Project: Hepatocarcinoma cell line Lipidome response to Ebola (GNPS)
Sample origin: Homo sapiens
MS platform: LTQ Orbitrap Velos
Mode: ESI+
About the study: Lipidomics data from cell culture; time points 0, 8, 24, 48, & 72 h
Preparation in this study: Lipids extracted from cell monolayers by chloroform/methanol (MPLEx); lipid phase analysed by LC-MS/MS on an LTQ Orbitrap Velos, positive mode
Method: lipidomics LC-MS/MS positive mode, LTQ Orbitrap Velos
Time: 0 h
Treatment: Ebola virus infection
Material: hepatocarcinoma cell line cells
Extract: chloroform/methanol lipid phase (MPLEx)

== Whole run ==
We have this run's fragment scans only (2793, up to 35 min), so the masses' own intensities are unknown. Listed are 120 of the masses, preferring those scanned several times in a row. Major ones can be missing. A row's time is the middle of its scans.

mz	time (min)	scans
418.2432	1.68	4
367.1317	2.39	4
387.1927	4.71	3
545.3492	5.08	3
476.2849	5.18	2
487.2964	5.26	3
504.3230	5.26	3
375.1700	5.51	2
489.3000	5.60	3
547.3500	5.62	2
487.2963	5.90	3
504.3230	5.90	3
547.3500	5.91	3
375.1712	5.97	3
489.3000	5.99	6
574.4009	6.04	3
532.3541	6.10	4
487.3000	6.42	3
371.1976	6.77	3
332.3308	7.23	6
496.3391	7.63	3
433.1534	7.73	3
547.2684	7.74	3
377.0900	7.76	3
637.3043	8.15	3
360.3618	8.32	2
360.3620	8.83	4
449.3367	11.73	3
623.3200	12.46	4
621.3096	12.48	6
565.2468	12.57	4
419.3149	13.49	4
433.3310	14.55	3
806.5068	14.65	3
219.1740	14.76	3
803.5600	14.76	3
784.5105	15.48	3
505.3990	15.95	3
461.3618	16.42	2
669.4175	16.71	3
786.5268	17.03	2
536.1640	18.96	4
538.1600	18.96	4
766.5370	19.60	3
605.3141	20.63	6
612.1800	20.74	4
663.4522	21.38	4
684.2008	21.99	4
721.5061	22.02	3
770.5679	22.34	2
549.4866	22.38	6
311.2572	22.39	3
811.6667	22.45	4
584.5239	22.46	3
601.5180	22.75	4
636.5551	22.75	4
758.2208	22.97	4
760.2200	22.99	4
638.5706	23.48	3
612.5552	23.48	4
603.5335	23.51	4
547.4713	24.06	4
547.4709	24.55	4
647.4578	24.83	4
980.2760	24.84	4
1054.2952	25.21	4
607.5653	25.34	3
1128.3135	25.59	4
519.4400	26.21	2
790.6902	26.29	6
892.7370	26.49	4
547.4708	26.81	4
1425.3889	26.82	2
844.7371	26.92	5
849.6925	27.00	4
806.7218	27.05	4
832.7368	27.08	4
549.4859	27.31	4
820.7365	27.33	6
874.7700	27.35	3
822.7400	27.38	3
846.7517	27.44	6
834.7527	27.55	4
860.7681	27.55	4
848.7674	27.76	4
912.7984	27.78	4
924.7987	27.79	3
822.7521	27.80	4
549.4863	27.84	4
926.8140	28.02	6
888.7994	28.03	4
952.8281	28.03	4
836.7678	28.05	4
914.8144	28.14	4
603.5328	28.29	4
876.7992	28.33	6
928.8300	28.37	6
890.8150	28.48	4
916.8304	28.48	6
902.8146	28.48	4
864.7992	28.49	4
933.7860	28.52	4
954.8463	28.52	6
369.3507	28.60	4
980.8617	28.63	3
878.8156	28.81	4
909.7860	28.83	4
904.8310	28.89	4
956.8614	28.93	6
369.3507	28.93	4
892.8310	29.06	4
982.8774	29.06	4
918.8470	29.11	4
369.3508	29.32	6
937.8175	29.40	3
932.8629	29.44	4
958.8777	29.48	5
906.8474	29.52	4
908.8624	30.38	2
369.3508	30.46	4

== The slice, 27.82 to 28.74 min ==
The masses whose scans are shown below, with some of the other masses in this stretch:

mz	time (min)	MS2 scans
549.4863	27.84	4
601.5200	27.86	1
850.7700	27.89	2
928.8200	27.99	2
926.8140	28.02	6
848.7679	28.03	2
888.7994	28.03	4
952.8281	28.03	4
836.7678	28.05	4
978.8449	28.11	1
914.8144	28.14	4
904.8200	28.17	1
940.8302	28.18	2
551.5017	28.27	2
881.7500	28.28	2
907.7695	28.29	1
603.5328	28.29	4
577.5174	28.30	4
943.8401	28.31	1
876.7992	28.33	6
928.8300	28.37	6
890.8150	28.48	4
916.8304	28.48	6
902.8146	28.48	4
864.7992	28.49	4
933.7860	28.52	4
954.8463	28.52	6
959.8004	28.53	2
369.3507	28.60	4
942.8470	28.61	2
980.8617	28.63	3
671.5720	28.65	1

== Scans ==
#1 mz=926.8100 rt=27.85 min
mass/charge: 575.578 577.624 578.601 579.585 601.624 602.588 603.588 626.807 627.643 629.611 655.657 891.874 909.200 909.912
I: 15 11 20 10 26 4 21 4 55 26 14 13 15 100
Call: Tentative composition C59H106NO6+. What was isolated is the M+2 isotope of that ion.

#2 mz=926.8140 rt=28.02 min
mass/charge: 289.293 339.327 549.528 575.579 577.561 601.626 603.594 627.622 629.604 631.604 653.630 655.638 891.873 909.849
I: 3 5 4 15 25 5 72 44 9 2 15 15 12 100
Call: Ion formula C59H108NO6+; adduct and structure open. A better scan would help confirm this.

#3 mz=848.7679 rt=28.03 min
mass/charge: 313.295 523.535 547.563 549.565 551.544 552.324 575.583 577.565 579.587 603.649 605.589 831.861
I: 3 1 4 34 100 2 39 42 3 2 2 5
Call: Ion formula C53H102NO6+; adduct and structure open. A better scan would help confirm this.

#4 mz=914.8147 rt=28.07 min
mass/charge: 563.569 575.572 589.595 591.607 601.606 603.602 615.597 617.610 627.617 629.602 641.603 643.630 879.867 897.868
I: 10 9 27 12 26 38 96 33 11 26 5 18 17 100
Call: Tentative composition C58H108NO6+. A better scan would help confirm this.

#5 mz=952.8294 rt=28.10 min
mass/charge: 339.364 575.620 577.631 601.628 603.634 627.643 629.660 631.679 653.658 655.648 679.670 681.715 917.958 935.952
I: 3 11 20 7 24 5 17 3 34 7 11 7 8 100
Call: Tentative composition C61H110NO6+. A better scan would help confirm this.

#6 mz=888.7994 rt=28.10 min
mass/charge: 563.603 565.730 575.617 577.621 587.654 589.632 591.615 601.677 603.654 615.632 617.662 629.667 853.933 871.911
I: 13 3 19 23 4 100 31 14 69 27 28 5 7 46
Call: Tentative composition C56H106NO6+.

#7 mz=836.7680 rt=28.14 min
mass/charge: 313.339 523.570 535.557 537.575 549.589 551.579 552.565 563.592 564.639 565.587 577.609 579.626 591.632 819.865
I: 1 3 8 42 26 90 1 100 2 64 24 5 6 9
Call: Ion formula C52H102NO6+; adduct and structure open. A better scan would help confirm this.

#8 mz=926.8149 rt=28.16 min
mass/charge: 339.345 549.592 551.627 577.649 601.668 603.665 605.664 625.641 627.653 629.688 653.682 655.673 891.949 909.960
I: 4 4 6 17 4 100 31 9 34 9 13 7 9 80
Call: Assigned ions: 655.673 C46H87O+, 653.682 C43H89O3+. Tentative composition C59H108NO6+.

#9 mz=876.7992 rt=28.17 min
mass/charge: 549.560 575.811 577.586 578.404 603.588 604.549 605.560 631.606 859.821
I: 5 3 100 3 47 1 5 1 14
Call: Tentative composition C55H106NO6+. A better scan would help confirm this.

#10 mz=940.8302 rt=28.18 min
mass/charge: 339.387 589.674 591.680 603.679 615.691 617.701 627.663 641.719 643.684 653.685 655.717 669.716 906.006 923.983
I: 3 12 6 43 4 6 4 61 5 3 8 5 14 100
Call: Assigned ions: 603.679 C43H87+, 591.680 C42H87+. Tentative composition C60H110NO6+.

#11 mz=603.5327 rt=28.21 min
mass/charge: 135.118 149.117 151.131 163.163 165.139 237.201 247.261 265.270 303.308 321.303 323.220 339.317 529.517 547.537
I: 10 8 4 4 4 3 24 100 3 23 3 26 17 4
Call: Tentative composition C39H71O4+. Much of the strong signal is not assigned to this ion.

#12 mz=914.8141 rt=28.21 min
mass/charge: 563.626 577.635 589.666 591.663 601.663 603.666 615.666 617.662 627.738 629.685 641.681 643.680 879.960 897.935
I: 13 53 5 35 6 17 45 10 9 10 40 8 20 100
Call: Assigned product ions: 617.662 C43H85O+, 601.663 C43H85+, 589.666 C42H85+. Tentative composition C58H108NO6+.

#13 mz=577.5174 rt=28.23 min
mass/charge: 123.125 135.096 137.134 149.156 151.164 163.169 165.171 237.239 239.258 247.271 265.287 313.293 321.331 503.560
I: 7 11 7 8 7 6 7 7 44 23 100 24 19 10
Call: Tentative composition C37H69O4+. A better scan would help confirm this.

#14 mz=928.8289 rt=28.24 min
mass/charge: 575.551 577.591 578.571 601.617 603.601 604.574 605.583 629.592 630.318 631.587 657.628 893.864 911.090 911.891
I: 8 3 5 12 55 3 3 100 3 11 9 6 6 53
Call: Tentative composition C59H110NO6+.

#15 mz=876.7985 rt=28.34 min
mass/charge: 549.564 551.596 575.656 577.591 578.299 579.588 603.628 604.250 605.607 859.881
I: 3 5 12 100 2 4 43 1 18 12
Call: Ion C55H106NO6+, likely [M+NH4]+ of C55H102O6; structure open. Estimated probability 0.91. Likely class: Glycerolipids. A better scan would help confirm this.

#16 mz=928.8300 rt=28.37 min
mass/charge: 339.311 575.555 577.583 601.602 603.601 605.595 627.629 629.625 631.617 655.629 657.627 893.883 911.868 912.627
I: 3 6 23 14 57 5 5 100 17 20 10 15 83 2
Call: Fragment formulas: 629.625 C43H81O2+, 627.629 C40H83O4+. Tentative composition C59H110NO6+.

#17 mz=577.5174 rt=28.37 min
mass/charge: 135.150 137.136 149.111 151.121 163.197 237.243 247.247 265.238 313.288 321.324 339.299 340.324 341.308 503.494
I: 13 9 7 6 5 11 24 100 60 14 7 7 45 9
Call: Tentative composition C37H69O4+. A better scan would help confirm this.

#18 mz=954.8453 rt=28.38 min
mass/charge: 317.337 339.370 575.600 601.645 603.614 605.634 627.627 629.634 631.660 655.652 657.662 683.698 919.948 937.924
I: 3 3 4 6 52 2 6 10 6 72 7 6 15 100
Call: Tentative composition C61H112NO6+.

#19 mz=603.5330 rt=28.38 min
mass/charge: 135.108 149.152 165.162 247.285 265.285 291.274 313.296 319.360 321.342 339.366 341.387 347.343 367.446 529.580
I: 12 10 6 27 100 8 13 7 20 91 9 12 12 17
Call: Tentative composition C39H71O4+. Much of the strong signal is not assigned to this ion.

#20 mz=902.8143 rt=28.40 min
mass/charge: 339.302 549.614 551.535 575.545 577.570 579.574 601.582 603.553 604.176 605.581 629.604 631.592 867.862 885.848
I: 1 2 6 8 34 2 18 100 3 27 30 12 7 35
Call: Tentative composition C57H108NO6+.

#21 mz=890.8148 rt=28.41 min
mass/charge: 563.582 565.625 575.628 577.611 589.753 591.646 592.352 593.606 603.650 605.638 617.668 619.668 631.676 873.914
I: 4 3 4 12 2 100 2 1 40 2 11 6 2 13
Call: Ion formula C56H108NO6+; adduct and structure open. A better scan would help confirm this.

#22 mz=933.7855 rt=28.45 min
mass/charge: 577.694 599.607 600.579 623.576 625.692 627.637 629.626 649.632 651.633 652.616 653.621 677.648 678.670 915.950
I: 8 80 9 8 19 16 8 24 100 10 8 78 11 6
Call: Tentative composition C59H106NaO6+. A better scan would help confirm this.

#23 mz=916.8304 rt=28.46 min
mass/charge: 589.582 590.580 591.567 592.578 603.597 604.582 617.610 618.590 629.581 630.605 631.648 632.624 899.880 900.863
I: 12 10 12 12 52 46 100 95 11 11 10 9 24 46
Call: Tentative composition C58H110NO6+.

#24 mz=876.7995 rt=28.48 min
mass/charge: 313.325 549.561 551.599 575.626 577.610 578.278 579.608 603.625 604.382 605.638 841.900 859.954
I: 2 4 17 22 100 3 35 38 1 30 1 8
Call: Ion formula C55H106NO6+; adduct and structure open. A better scan would help confirm this.

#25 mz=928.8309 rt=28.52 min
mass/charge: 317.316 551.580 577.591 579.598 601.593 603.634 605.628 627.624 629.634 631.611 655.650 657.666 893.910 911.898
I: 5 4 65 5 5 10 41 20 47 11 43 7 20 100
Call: Assigned ions: 601.593 C41H77O2+, 577.591 C39H77O2+. Ion formula C59H110NO6+; adduct and structure open.

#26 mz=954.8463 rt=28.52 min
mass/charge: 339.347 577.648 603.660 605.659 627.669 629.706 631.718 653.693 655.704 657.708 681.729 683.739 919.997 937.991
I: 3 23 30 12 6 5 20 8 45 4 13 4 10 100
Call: Fragment formulas: 681.729 C49H93+, 605.659 C42H85O+. Tentative composition C61H112NO6+.

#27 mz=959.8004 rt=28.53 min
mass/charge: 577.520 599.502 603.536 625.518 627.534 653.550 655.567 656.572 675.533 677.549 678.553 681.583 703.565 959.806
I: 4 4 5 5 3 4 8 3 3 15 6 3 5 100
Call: Fragment formulas: 703.565 C45H76NaO4+, 655.567 C43H75O4+. Tentative composition C61H108NaO6+.

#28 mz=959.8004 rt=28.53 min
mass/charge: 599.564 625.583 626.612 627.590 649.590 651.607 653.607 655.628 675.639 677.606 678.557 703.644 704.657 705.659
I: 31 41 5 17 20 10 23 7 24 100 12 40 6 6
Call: Tentative composition C61H108NaO6+.

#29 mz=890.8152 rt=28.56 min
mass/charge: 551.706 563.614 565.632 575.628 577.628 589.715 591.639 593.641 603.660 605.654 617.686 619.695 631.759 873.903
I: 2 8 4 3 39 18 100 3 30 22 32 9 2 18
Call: Tentative composition C56H108NO6+.

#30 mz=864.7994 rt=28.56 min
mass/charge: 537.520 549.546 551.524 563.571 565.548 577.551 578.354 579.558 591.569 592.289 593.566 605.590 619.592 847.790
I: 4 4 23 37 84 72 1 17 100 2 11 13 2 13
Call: Tentative composition C54H106NO6+. A better scan would help confirm this.

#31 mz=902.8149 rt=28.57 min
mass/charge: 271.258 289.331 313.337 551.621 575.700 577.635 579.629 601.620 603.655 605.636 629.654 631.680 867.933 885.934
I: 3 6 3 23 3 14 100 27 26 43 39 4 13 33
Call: Ion formula C57H108NO6+; adduct and structure open.

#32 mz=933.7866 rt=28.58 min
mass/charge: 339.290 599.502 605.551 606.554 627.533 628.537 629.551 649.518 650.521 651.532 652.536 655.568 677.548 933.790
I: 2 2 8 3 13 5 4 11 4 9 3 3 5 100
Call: Fragments: 677.548 C43H74NaO4+, 649.518 C41H70NaO4+, 605.551 C39H73O4+. Tentative composition C59H106NaO6+.

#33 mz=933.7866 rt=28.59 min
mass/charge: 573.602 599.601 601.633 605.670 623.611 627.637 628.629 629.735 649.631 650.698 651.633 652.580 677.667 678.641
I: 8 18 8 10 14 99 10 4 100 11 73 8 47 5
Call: Tentative composition C59H106NaO6+. A better scan would help confirm this.

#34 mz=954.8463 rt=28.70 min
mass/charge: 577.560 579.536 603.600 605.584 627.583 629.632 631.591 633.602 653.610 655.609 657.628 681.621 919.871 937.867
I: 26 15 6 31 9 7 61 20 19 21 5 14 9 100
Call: Tentative composition C61H112NO6+.

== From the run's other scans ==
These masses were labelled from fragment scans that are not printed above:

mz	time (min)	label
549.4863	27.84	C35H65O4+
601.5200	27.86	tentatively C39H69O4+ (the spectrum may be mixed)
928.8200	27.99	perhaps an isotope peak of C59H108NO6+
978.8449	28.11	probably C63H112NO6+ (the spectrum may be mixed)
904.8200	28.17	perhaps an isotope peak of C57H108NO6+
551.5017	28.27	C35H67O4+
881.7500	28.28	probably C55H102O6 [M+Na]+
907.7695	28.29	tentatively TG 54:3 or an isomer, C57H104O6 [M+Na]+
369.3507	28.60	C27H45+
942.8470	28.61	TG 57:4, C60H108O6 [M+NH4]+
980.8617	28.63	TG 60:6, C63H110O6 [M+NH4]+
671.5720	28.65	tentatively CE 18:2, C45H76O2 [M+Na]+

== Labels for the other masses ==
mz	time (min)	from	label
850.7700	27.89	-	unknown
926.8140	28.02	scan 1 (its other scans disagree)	perhaps an isotope peak of C59H106NO6+
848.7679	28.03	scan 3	probably C53H102NO6+
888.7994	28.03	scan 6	tentatively C56H106NO6+
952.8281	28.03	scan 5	tentatively C61H110NO6+
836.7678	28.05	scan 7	probably C52H102NO6+
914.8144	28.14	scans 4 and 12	tentatively C58H108NO6+
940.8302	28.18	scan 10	tentatively C60H110NO6+
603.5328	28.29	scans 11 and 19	tentatively C39H71O4+ (the spectrum may be mixed)
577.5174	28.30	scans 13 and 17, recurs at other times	tentatively C37H69O4+ (perhaps background, or a peak's tail)
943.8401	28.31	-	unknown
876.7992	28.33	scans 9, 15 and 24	probably C55H102O6 [M+NH4]+
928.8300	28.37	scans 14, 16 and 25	tentatively C59H110NO6+
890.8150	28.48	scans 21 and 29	probably C56H108NO6+
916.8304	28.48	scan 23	tentatively C58H110NO6+
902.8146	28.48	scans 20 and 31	tentatively C57H108NO6+
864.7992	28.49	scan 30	tentatively C54H106NO6+
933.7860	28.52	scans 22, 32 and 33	tentatively C59H106NaO6+
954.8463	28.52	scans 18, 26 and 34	tentatively C61H112NO6+
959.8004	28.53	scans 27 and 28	tentatively C61H108NaO6+